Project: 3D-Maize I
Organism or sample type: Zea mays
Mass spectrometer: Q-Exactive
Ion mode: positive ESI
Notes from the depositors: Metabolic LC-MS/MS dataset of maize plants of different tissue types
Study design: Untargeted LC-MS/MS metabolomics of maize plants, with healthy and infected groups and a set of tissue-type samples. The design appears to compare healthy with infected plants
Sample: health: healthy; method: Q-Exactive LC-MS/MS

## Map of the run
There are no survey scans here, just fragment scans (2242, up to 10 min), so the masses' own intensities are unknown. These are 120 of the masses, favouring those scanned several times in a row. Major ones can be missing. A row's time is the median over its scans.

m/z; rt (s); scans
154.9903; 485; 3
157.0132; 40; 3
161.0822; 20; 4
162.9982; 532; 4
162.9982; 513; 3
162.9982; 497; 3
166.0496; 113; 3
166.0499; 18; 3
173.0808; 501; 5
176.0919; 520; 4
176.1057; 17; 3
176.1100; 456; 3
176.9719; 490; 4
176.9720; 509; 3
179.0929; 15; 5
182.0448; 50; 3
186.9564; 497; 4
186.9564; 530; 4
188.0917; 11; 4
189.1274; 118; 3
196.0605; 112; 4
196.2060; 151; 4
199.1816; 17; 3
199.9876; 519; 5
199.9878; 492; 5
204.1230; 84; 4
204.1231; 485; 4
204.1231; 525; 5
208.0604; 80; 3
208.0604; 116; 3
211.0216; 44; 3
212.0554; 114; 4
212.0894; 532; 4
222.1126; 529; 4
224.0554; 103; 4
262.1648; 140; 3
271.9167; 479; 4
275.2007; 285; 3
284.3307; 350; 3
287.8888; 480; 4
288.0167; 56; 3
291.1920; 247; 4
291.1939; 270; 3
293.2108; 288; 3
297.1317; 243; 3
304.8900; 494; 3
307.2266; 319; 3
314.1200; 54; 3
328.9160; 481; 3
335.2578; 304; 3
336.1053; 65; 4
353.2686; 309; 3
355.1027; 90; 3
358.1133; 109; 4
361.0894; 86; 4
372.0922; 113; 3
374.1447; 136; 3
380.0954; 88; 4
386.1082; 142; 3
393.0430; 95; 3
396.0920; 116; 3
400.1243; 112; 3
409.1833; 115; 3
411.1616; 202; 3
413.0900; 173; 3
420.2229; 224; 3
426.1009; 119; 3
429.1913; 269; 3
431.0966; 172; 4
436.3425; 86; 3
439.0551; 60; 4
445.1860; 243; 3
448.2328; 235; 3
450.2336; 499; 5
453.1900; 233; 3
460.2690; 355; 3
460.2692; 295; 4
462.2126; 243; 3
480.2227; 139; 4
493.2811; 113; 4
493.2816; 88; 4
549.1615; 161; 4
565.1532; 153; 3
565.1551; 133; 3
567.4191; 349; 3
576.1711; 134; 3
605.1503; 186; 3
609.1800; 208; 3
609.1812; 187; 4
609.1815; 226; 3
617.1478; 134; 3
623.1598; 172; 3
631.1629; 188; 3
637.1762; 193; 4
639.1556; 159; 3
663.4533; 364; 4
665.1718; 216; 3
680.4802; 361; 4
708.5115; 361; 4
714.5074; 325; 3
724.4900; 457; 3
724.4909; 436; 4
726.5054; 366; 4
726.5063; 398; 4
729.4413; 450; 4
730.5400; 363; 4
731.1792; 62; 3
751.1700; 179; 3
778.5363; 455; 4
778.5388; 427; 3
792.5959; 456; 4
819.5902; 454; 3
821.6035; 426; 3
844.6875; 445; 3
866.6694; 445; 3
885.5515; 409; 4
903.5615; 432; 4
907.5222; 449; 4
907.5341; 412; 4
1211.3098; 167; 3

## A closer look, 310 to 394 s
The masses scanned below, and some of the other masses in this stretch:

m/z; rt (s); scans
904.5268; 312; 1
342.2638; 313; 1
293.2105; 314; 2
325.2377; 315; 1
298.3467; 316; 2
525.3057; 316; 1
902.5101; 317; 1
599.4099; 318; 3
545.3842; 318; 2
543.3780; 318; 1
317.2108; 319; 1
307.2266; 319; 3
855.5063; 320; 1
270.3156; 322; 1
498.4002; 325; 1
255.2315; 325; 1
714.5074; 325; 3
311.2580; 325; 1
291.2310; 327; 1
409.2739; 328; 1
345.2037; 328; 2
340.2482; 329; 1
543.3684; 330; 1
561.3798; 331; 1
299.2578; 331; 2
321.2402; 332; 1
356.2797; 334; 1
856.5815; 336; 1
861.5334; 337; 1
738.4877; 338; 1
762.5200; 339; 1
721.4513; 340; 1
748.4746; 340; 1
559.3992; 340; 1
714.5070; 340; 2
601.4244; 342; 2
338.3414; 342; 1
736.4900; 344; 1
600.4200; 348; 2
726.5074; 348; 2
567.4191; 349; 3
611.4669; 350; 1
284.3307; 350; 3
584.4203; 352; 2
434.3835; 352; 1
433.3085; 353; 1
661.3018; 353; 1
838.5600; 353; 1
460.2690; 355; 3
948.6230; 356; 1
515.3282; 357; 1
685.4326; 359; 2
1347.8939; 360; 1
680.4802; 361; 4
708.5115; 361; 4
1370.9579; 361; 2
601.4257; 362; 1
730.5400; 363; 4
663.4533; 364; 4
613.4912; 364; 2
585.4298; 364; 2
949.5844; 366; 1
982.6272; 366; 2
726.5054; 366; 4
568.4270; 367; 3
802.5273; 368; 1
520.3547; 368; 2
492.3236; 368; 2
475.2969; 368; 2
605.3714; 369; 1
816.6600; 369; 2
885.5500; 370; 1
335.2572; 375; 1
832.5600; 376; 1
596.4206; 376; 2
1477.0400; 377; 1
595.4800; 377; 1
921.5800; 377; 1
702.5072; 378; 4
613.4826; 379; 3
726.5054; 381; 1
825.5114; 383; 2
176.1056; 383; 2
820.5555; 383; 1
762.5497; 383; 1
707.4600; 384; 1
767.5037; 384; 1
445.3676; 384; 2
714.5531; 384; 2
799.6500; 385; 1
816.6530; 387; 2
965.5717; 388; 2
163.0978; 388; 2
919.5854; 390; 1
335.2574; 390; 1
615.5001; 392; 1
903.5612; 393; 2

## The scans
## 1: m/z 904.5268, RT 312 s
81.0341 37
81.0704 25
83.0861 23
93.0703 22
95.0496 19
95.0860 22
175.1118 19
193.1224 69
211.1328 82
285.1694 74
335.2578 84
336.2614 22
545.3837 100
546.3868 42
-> C45H78NO17+; most likely C45H74O17 as [M+NH4]+. No structure assigned. Estimated probability 0.95.
Peaks:
  545.3837 = C33H53O6+
  335.2578 = C21H35O3+
  285.1694 = C15H25O5+
  211.1328 = C12H19O3+
  193.1224 = C12H17O2+
  175.1118 = C12H15O+
  95.0860 = C7H11+
  95.0496 = C6H7O+
  93.0703 = C7H9+
  83.0861 = C6H11+
  81.0704 = C6H9+
  81.0341 = C5H5O+

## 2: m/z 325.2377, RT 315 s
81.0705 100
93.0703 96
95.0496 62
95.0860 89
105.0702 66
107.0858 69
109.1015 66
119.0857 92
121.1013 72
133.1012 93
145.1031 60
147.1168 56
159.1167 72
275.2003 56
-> C19H33O4+; most likely C19H32O4 as [M+H]+. No structure assigned. Estimated probability 0.95.
Peaks:
  275.2003 = C18H27O2+
  159.1167 = C12H15+
  147.1168 = C11H15+
  133.1012 = C10H13+
  121.1013 = C9H13+
  119.0857 = C9H11+
  109.1015 = C8H13+
  107.0858 = C8H11+
  105.0702 = C8H9+
  95.0860 = C7H11+
  95.0496 = C6H7O+
  93.0703 = C7H9+
  81.0705 = C6H9+

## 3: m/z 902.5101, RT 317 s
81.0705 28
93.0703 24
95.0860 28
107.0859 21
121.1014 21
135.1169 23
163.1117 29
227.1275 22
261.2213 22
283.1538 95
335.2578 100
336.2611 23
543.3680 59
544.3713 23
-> The ion is C45H76NO17+. Estimated probability 0.95.
Peaks:
  543.3680 = C33H51O6+
  335.2578 = C21H35O3+
  283.1538 = C15H23O5+
  261.2213 = C18H29O+
  227.1275 = C12H19O4+
  163.1117 = C11H15O+
  135.1169 = C10H15+
  121.1014 = C9H13+
  107.0859 = C8H11+
  95.0860 = C7H11+
  93.0703 = C7H9+
  81.0705 = C6H9+

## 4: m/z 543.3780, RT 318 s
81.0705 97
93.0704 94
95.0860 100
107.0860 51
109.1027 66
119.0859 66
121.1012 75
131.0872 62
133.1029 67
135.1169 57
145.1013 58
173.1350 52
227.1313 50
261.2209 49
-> Small ions: 145.1013 C11H13+, 135.1169 C10H15+, 121.1012 C9H13+, 119.0859 C9H11+, 107.0860 C8H11+, 95.0860 C7H11+, 93.0704 C7H9+, 81.0705 C6H9+. No formula scored well. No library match.

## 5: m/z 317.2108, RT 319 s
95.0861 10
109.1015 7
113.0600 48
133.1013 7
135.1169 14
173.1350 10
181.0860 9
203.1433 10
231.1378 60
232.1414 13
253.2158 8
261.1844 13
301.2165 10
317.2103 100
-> Precursor ion composition C20H29O3+; no structure assigned.
Peaks:
  317.2103 = C20H29O3+ (precursor)
  261.1844 = C17H25O2+
  231.1378 = C15H19O2+
  203.1433 = C14H19O+
  181.0860 = C10H13O3+
  135.1169 = C10H15+
  133.1013 = C10H13+
  113.0600 = C6H9O2+
  109.1015 = C8H13+
  95.0861 = C7H11+

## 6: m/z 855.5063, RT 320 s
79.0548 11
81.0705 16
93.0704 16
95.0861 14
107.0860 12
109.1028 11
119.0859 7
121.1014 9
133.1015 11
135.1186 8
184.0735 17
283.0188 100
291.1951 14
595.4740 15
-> Small ions: 133.1015 C10H13+, 121.1014 C9H13+, 119.0859 C9H11+, 107.0860 C8H11+, 95.0861 C7H11+, 93.0704 C7H9+, 81.0705 C6H9+, 79.0548 C6H7+. No formula scored well. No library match.

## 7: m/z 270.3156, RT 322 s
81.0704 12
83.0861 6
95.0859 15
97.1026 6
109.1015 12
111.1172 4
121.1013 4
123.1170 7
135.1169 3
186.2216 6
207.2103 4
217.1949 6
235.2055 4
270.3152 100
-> Ion formula probably C18H40N+.

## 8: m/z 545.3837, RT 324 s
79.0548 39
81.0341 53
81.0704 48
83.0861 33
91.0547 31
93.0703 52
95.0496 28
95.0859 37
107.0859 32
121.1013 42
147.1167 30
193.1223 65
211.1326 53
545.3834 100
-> The ion is C33H53O6+. Estimated probability 0.94.
Peaks:
  545.3834 = C33H53O6+ (precursor)
  211.1326 = C12H19O3+
  193.1223 = C12H17O2+
  147.1167 = C11H15+
  121.1013 = C9H13+
  107.0859 = C8H11+
  95.0859 = C7H11+
  95.0496 = C6H7O+
  93.0703 = C7H9+
  91.0547 = C7H7+
  83.0861 = C6H11+
  81.0704 = C6H9+
  81.0341 = C5H5O+
  79.0548 = C6H7+

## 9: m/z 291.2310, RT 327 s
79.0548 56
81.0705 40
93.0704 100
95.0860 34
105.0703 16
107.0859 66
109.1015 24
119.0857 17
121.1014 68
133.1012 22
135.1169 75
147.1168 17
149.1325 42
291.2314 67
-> The ion is C19H31O2+. Estimated probability 1.00.
Peaks:
  291.2314 = C19H31O2+ (precursor)
  149.1325 = C11H17+
  147.1168 = C11H15+
  135.1169 = C10H15+
  133.1012 = C10H13+
  121.1014 = C9H13+
  119.0857 = C9H11+
  109.1015 = C8H13+
  107.0859 = C8H11+
  105.0703 = C8H9+
  95.0860 = C7H11+
  93.0704 = C7H9+
  81.0705 = C6H9+
  79.0548 = C6H7+

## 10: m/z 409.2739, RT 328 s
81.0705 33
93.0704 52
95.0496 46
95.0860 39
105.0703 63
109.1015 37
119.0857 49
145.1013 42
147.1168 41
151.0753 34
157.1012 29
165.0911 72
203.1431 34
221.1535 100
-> The ion is C27H37O3+. Estimated probability 0.99.
Peaks:
  221.1535 = C14H21O2+
  203.1431 = C14H19O+
  165.0911 = C10H13O2+
  157.1012 = C12H13+
  151.0753 = C9H11O2+
  147.1168 = C11H15+
  145.1013 = C11H13+
  119.0857 = C9H11+
  109.1015 = C8H13+
  105.0703 = C8H9+
  95.0860 = C7H11+
  95.0496 = C6H7O+
  93.0704 = C7H9+
  81.0705 = C6H9+

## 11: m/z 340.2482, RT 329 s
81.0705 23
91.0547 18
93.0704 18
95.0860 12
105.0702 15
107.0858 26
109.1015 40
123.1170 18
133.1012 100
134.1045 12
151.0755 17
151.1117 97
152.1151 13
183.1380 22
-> C19H34NO4+; most likely C19H30O4 as [M+NH4]+. No structure assigned. Estimated probability 0.98.
Peaks:
  183.1380 = C11H19O2+
  151.1117 = C10H15O+
  151.0755 = C9H11O2+
  133.1012 = C10H13+
  123.1170 = C9H15+
  109.1015 = C8H13+
  107.0858 = C8H11+
  105.0702 = C8H9+
  95.0860 = C7H11+
  93.0704 = C7H9+
  91.0547 = C7H7+
  81.0705 = C6H9+

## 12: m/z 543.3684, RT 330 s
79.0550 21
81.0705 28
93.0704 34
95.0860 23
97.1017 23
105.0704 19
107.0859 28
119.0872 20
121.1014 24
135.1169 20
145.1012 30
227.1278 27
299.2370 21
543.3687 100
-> The ion is C33H51O6+. Estimated probability 0.98.
Peaks:
  543.3687 = C33H51O6+ (precursor)
  299.2370 = C21H31O+
  227.1278 = C12H19O4+
  145.1012 = C11H13+
  135.1169 = C10H15+
  121.1014 = C9H13+
  107.0859 = C8H11+
  105.0704 = C8H9+
  97.1017 = C7H13+
  95.0860 = C7H11+
  93.0704 = C7H9+
  81.0705 = C6H9+
  79.0550 = C6H7+

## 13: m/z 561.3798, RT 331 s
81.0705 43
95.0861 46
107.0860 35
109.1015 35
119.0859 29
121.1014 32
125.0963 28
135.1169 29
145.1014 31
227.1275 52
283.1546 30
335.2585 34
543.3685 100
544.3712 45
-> The ion is C33H53O7+. Estimated probability 0.93.
Peaks:
  543.3685 = C33H51O6+
  335.2585 = C21H35O3+
  283.1546 = C15H23O5+
  227.1275 = C12H19O4+
  145.1014 = C11H13+
  135.1169 = C10H15+
  125.0963 = C8H13O+
  121.1014 = C9H13+
  119.0859 = C9H11+
  109.1015 = C8H13+
  107.0860 = C8H11+
  95.0861 = C7H11+
  81.0705 = C6H9+

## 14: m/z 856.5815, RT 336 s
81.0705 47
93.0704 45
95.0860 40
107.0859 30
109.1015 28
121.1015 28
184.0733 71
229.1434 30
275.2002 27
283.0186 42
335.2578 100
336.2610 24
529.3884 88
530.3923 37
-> Level 3: PC 42:9 | C50H82NO8P | [M+H]+.
Peaks:
  335.2578 = C21H35O3+
  275.2002 = C18H27O2+
  229.1434 = C12H21O4+
  184.0733 = C5H15NO4P+
  121.1015 = C9H13+
  109.1015 = C8H13+
  107.0859 = C8H11+
  95.0860 = C7H11+
  93.0704 = C7H9+
  81.0705 = C6H9+

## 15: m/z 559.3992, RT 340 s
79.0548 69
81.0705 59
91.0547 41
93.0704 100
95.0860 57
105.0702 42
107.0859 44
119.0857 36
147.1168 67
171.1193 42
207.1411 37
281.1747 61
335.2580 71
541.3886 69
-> Ion formula probably C34H55O6+. Estimated probability 0.81.
Peaks:
  541.3886 = C34H53O5+
  335.2580 = C21H35O3+
  281.1747 = C16H25O4+
  147.1168 = C11H15+
  119.0857 = C9H11+
  107.0859 = C8H11+
  105.0702 = C8H9+
  95.0860 = C7H11+
  93.0704 = C7H9+
  91.0547 = C7H7+
  81.0705 = C6H9+
  79.0548 = C6H7+

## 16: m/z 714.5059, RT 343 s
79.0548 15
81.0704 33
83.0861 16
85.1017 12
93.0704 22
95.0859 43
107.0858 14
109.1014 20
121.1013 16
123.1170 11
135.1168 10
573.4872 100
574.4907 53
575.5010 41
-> Fragments are those of a phosphatidylethanolamine. Mass fits PE 34:3, C39H72NO8P, as [M+H]+. Sum composition; the individual chains are not resolved.
Peaks:
  573.4872 = C37H65O4+
  135.1168 = C10H15+
  123.1170 = C9H15+
  121.1013 = C9H13+
  109.1014 = C8H13+
  107.0858 = C8H11+
  95.0859 = C7H11+
  93.0704 = C7H9+
  85.1017 = C6H13+
  83.0861 = C6H11+
  81.0704 = C6H9+
  79.0548 = C6H7+

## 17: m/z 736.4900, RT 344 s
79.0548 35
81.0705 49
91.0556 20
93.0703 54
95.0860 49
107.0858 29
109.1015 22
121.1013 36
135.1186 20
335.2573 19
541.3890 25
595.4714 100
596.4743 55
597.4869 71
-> Comes out with scan 16, and the two masses fit one molecule, C39H72NO8P, as [M+H]+ there and [M+Na]+ here. That would make the ion C39H72NNaO8P+.
Peaks:
  121.1013 = C9H13+
  109.1015 = C8H13+
  107.0858 = C8H11+
  95.0860 = C7H11+
  93.0703 = C7H9+
  81.0705 = C6H9+
  79.0548 = C6H7+

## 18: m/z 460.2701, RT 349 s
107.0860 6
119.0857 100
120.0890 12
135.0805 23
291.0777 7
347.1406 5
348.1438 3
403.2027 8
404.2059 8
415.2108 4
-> Small ions: 119.0857 C9H11+, 107.0860 C8H11+. Candidate ion formulas, none certain: C26H38NO6+ 0.49. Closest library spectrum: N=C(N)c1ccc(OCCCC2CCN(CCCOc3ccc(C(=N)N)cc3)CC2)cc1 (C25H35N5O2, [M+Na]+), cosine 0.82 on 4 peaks; too weak to name it.

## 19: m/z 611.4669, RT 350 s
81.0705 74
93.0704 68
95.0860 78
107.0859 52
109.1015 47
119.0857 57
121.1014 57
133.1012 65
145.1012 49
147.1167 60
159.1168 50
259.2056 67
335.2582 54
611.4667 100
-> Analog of DG 36:6; mass difference -2.0157, -H2. Likely C39H62O5, observed as [M+H]+. Most simply two fewer hydrogens (one more ring or double bond), position undetermined. The link is tentative.
Peaks:
  611.4667 = C39H63O5+ (precursor)
  335.2582 = C21H35O3+
  259.2056 = C18H27O+
  159.1168 = C12H15+
  147.1167 = C11H15+
  145.1012 = C11H13+
  133.1012 = C10H13+
  121.1014 = C9H13+
  119.0857 = C9H11+
  109.1015 = C8H13+
  107.0859 = C8H11+
  95.0860 = C7H11+
  93.0704 = C7H9+
  81.0705 = C6H9+

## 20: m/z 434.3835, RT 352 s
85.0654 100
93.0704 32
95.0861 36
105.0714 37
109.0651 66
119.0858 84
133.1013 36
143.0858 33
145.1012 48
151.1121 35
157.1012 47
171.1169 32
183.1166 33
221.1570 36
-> Small ions: 171.1169 C13H15+, 157.1012 C12H13+, 151.1121 C10H15O+, 145.1012 C11H13+, 143.0858 C11H11+, 133.1013 C10H13+, 119.0858 C9H11+, 109.0651 C7H9O+, 95.0861 C7H11+, 93.0704 C7H9+, 85.0654 C5H9O+. Candidate ion formulas, none certain: C24H52NO5+ 0.42. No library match.

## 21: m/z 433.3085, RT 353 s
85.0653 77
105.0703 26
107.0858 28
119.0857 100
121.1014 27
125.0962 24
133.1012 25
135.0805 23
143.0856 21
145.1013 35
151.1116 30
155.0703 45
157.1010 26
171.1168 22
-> Ion formula probably C30H41O2+. Estimated probability 0.81.
Ranked candidates for C30H42O3 [M+H-H2O]+:
  CC(C=CC=C(C)C=CC1=C(C)CC(O)CC1(C)C)=CC=CC=C(C)C=CC(=O)C(C)(C)O, p=6%
  CC(C=CC=C(C)C=CC12OC1(C)CC(O)CC2(C)C)=CC=CC=C(C)C=CC=C(C)CO (in silico), p=5%
  not listed, p=89%
Peaks:
  171.1168 = C13H15+
  157.1010 = C12H13+
  151.1116 = C10H15O+
  145.1013 = C11H13+
  143.0856 = C11H11+
  135.0805 = C9H11O+
  133.1012 = C10H13+
  125.0962 = C8H13O+
  121.1014 = C9H13+
  119.0857 = C9H11+
  107.0858 = C8H11+
  105.0703 = C8H9+
  85.0653 = C5H9O+

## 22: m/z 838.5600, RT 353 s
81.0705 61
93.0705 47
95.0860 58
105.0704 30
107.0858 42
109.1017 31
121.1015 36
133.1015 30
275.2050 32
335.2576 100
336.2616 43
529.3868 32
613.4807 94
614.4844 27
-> Ion formula probably C46H81NO10P+. Estimated probability 0.51.
Peaks:
  613.4807 = C32H70O8P+
  529.3868 = C26H58O8P+
  335.2576 = C21H35O3+
  133.1015 = C10H13+
  121.1015 = C9H13+
  109.1017 = C8H13+
  107.0858 = C8H11+
  105.0704 = C8H9+
  95.0860 = C7H11+
  93.0705 = C7H9+
  81.0705 = C6H9+

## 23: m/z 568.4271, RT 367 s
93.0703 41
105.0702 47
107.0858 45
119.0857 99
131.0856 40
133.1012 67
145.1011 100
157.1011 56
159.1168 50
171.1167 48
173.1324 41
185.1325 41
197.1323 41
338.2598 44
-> Small ions: 173.1324 C13H17+, 171.1167 C13H15+, 159.1168 C12H15+, 157.1011 C12H13+, 145.1011 C11H13+, 133.1012 C10H13+, 131.0856 C10H11+, 119.0857 C9H11+, 107.0858 C8H11+, 105.0702 C8H9+, 93.0703 C7H9+. Candidate ion formulas, none certain: C36H59NO2P+ 0.12. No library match.

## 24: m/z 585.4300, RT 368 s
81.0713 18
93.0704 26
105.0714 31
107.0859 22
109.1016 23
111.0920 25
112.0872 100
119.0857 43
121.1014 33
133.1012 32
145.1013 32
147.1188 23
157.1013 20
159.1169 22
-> [M+H]+ of C40H56O3; best candidate, uncertain: Antheraxanthin, CC(C=CC=C(C)C=CC1=C(C)CC(O)CC1(C)C)=CC=CC=C(C)C=CC=C(C)C=CC12OC1(C)CC(O)CC2(C)C. Estimated probability 0.51.
Ranked candidates for C40H56O3 [M+H]+:
  Antheraxanthin, CC(C=CC=C(C)C=CC1=C(C)CC(O)CC1(C)C)=CC=CC=C(C)C=CC=C(C)C=CC12OC1(C)CC(O)CC2(C)C, p=51%
  Flavoxanthin, CC(C=CC=C(C)C=CC1C(C)=CC(O)CC1(C)C)=CC=CC=C(C)C=CC=C(C)C1C=C2C(C)(C)CC(O)CC2(C)O1, p=14%
  CC(C=CC=C(C)C=CC1C(C)=CC(O)CC1(C)C)=CC=CC=C(C)C=CC=C(C)C=CC1(O)C(C)=CC(O)CC1(C)C, p=7%
  not listed, p=28%
Peaks:
  159.1169 = C12H15+
  157.1013 = C12H13+
  145.1013 = C11H13+
  133.1012 = C10H13+
  121.1014 = C9H13+
  119.0857 = C9H11+
  109.1016 = C8H13+
  107.0859 = C8H11+
  93.0704 = C7H9+

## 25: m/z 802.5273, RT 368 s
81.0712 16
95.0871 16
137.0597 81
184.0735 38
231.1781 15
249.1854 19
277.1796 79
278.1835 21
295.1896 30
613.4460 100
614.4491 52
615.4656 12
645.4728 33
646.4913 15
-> Ion formula probably C44H76NNaO8P+. What was isolated is the M+2 isotope of that ion. Estimated probability 0.59.

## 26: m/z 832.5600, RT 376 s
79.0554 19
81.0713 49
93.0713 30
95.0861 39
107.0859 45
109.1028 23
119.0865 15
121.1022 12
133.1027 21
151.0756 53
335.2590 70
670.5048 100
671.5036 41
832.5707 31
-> Small ions: 121.1022 C9H13+, 119.0865 C9H11+, 107.0859 C8H11+, 95.0861 C7H11+. No formula scored well. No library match.

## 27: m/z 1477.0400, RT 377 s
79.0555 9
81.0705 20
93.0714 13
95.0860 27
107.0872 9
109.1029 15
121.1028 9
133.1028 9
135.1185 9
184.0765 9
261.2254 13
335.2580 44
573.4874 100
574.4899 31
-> Small ions: 95.0860 C7H11+, 81.0705 C6H9+. No formula scored well. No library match.

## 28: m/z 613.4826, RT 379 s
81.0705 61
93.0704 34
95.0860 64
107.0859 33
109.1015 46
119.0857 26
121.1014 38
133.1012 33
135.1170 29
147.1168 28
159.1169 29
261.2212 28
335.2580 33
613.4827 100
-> The ion is C39H65O5+. Estimated probability 1.00.
Peaks:
  613.4827 = C39H65O5+ (precursor)
  335.2580 = C21H35O3+
  261.2212 = C18H29O+
  159.1169 = C12H15+
  147.1168 = C11H15+
  135.1170 = C10H15+
  133.1012 = C10H13+
  121.1014 = C9H13+
  119.0857 = C9H11+
  109.1015 = C8H13+
  107.0859 = C8H11+
  95.0860 = C7H11+
  93.0704 = C7H9+
  81.0705 = C6H9+

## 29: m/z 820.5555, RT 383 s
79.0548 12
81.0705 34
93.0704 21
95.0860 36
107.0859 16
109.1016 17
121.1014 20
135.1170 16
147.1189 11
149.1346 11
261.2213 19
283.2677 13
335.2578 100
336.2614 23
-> Small ions: 135.1170 C10H15+, 121.1014 C9H13+, 109.1016 C8H13+, 107.0859 C8H11+, 95.0860 C7H11+, 93.0704 C7H9+, 81.0705 C6H9+, 79.0548 C6H7+. No formula scored well. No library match.

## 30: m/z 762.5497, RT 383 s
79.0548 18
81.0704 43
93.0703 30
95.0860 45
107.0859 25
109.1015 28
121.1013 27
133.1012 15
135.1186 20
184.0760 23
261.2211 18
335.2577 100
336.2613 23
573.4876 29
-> Small ions: 133.1012 C10H13+, 121.1013 C9H13+, 109.1015 C8H13+, 107.0859 C8H11+, 95.0860 C7H11+, 93.0703 C7H9+, 81.0704 C6H9+, 79.0548 C6H7+. No formula scored well. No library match.

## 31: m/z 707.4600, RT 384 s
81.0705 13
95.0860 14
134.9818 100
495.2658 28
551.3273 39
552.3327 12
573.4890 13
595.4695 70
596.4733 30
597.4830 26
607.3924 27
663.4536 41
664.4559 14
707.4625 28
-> C38H69NaO8P+; most likely C38H69O8P as [M+Na]+. No structure assigned. Estimated probability 0.73.
Ranked candidates for C38H69O8P [M+Na]+:
  CCC=CCC=CCC=CCCCCCCCC(=O)OC(COC(=O)CCCCCCCCCCCCCCC)COP(=O)(O)OC, p=17%
  CCCC=CCC=CCCCCCCCC(=O)OC(COC(=O)CCCCCCCC=CCCCCCCCC)COP(=O)(O)OC, p=6%
  CCC=CCC=CCC=CCCCCCCCCCC(=O)OC(COC(=O)CCCCCCCCCCCCC)COP(=O)(O)OC, p=6%
  CCCCC=CCC=CCCCCCCCC(=O)OC(COC(=O)CCCCCCCC=CCCCCCCC)COP(=O)(O)OC, p=3%
  not listed, p=68%
Peaks:
  707.4625 = C38H69NaO8P+ (precursor)
  134.9818 = CH5NaO4P+
  95.0860 = C7H11+
  81.0705 = C6H9+

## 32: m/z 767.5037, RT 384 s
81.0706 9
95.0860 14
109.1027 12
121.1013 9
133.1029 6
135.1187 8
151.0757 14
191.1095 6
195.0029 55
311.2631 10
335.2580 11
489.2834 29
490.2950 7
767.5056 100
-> Small ions: 121.1013 C9H13+, 95.0860 C7H11+, 81.0706 C6H9+. No formula scored well. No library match.

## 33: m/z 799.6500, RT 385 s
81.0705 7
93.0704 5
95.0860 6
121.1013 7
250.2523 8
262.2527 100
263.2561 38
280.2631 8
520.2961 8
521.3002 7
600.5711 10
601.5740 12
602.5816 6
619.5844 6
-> Probably HexCer 40:2;O3, C46H87NO9, as [M+H]+. What was isolated is the M+1 isotope of that ion. Estimated probability 0.79.

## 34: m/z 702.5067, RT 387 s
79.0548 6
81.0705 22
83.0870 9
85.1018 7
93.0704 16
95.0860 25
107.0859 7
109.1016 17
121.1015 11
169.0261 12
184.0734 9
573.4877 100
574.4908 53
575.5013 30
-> Ion formula probably C38H73NO8P+. Estimated probability 0.68.
Peaks:
  573.4877 = C37H65O4+
  184.0734 = C5H15NO4P+
  169.0261 = C4H10O5P+
  121.1015 = C9H13+
  109.1016 = C8H13+
  107.0859 = C8H11+
  95.0860 = C7H11+
  93.0704 = C7H9+
  85.1018 = C6H13+
  81.0705 = C6H9+
  79.0548 = C6H7+

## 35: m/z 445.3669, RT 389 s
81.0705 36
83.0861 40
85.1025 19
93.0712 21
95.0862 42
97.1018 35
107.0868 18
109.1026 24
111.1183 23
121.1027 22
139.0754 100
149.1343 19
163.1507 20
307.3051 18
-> The ion is C29H49O3+. This scan alone may not settle the call. Estimated probability 0.96.
Peaks:
  139.0754 = C8H11O2+
  97.1018 = C7H13+
  95.0862 = C7H11+
  83.0861 = C6H11+
  81.0705 = C6H9+

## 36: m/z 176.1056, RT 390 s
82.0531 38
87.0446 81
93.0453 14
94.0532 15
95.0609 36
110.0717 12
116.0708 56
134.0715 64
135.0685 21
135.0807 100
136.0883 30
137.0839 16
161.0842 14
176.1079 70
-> Ion formula probably C11H14NO+.

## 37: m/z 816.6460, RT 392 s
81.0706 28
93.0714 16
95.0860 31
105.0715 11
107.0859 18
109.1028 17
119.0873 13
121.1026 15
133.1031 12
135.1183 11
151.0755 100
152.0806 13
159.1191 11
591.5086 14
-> Small ions: 107.0859 C8H11+, 95.0860 C7H11+, 81.0706 C6H9+. No formula scored well. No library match.

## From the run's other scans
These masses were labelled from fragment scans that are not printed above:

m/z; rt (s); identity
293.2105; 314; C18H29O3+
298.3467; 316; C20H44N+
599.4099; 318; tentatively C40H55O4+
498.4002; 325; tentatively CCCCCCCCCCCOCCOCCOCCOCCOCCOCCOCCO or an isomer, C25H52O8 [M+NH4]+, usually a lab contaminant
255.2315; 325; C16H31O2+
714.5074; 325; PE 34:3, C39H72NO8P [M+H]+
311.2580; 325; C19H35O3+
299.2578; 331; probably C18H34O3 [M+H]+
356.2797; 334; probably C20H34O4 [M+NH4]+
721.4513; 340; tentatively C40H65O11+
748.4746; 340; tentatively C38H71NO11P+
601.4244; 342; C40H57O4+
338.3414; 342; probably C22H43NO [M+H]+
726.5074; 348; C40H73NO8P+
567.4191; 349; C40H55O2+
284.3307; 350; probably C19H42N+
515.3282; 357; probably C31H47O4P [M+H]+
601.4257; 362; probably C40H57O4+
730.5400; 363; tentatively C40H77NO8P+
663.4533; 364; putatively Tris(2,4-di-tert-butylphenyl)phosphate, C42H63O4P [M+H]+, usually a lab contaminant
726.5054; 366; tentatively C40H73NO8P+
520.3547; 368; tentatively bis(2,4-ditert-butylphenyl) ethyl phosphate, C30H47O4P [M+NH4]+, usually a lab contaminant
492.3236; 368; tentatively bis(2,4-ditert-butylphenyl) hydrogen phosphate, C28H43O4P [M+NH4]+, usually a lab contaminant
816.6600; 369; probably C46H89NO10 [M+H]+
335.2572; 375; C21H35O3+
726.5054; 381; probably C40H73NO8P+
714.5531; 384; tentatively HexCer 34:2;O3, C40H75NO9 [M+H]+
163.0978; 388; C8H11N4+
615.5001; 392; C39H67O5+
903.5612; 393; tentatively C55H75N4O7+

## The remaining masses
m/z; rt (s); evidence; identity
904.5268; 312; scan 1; probably C45H74O17 [M+NH4]+
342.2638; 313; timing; probably [M+NH4]+ of the molecule that gives 325.2377 (C19H32O4)
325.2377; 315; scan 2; probably C19H32O4 [M+H]+
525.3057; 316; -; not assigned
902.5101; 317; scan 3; C45H76NO17+
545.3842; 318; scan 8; C33H53O6+
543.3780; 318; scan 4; not assigned
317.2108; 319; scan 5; C20H29O3+
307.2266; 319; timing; probably [M+H-H2O]+ of the molecule that gives 325.2377 (C19H32O4)
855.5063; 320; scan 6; not assigned
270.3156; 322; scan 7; tentatively C18H40N+
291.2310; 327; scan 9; C19H31O2+
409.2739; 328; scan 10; C27H37O3+
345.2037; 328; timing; probably [M+Na]+ of the molecule that gives 340.2482 (C19H30O4)
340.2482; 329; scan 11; probably C19H30O4 [M+NH4]+
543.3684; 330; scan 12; C33H51O6+
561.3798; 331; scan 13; C33H53O7+
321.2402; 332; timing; probably [M+Na]+ of the molecule that gives 299.2578 (C18H34O3)
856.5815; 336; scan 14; PC 42:9, C50H82NO8P [M+H]+
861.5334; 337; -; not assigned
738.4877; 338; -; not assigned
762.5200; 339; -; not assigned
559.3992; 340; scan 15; tentatively C34H55O6+
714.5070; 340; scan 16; PE 34:3, C39H72NO8P [M+H]+
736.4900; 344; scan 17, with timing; probably [M+Na]+ of the molecule that gives 714.5070 (PE 34:3)
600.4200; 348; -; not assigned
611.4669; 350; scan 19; probably C39H62O5 [M+H]+
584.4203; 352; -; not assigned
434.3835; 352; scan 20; not assigned
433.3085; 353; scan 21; tentatively C30H41O2+
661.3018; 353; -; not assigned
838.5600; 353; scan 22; tentatively C46H81NO10P+
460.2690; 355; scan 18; not assigned
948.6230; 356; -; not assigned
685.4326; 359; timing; probably [M+Na]+ of the molecule that gives 663.4533 (putatively Tris(2,4-di-tert-butylphenyl)phosphate), usually a lab contaminant
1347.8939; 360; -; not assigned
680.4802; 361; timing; probably [M+NH4]+ of the molecule that gives 663.4533 (putatively Tris(2,4-di-tert-butylphenyl)phosphate), usually a lab contaminant
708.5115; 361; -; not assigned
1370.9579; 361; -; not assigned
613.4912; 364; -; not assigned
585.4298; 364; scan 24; tentatively Antheraxanthin, C40H56O3 [M+H]+
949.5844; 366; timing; probably [2M+H]+ of the molecule that gives 492.3236 (C28H43O4P), usually a lab contaminant
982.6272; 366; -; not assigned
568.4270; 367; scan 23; not assigned
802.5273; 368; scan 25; perhaps an isotope peak of C44H76NNaO8P+
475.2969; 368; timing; probably [M+H]+ of the molecule that gives 492.3236 (C28H43O4P), usually a lab contaminant
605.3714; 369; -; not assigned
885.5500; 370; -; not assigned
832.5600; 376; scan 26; not assigned
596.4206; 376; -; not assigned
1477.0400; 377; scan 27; not assigned
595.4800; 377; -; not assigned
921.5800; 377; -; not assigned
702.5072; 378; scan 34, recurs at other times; tentatively C38H73NO8P+ (perhaps background, or a peak's tail)
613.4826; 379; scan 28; C39H65O5+
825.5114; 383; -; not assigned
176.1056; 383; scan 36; tentatively C11H14NO+
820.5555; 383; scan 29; not assigned
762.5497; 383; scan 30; not assigned
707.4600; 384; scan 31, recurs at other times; probably C38H69O8P [M+Na]+ (perhaps background, or a peak's tail)
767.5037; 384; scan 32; not assigned
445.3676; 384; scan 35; probably C29H49O3+
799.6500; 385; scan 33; perhaps an isotope peak of C46H88NO9+
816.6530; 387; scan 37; not assigned
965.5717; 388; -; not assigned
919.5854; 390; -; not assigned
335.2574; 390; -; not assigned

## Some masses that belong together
- At 315 s, 3 masses probably come from one molecule, C19H32O4: 325.2377 [M+H]+, 342.2638 [M+NH4]+ and 307.2266 [M+H-H2O]+.
- At 329 s, 2 masses probably come from one molecule, C19H30O4: 340.2482 [M+NH4]+ and 345.2037 [M+Na]+.
- At 331 s, 2 masses probably come from one molecule, C18H34O3: 299.2578 [M+H]+ and 321.2402 [M+Na]+.
- At 340 s, 2 masses probably come from one molecule, PE 34:3 (C39H72NO8P): 714.5070 [M+H]+ and 736.4900 [M+Na]+.
- At 364 s, 3 masses probably come from one molecule, putatively Tris(2,4-di-tert-butylphenyl)phosphate (C42H63O4P), usually a lab contaminant: 663.4533 [M+H]+, 685.4326 [M+Na]+ and 680.4802 [M+NH4]+.
- At 368 s, 3 masses probably come from one molecule, tentatively bis(2,4-ditert-butylphenyl) hydrogen phosphate (C28H43O4P), usually a lab contaminant: 492.3236 [M+NH4]+, 475.2969 [M+H]+ and 949.5844 [2M+H]+.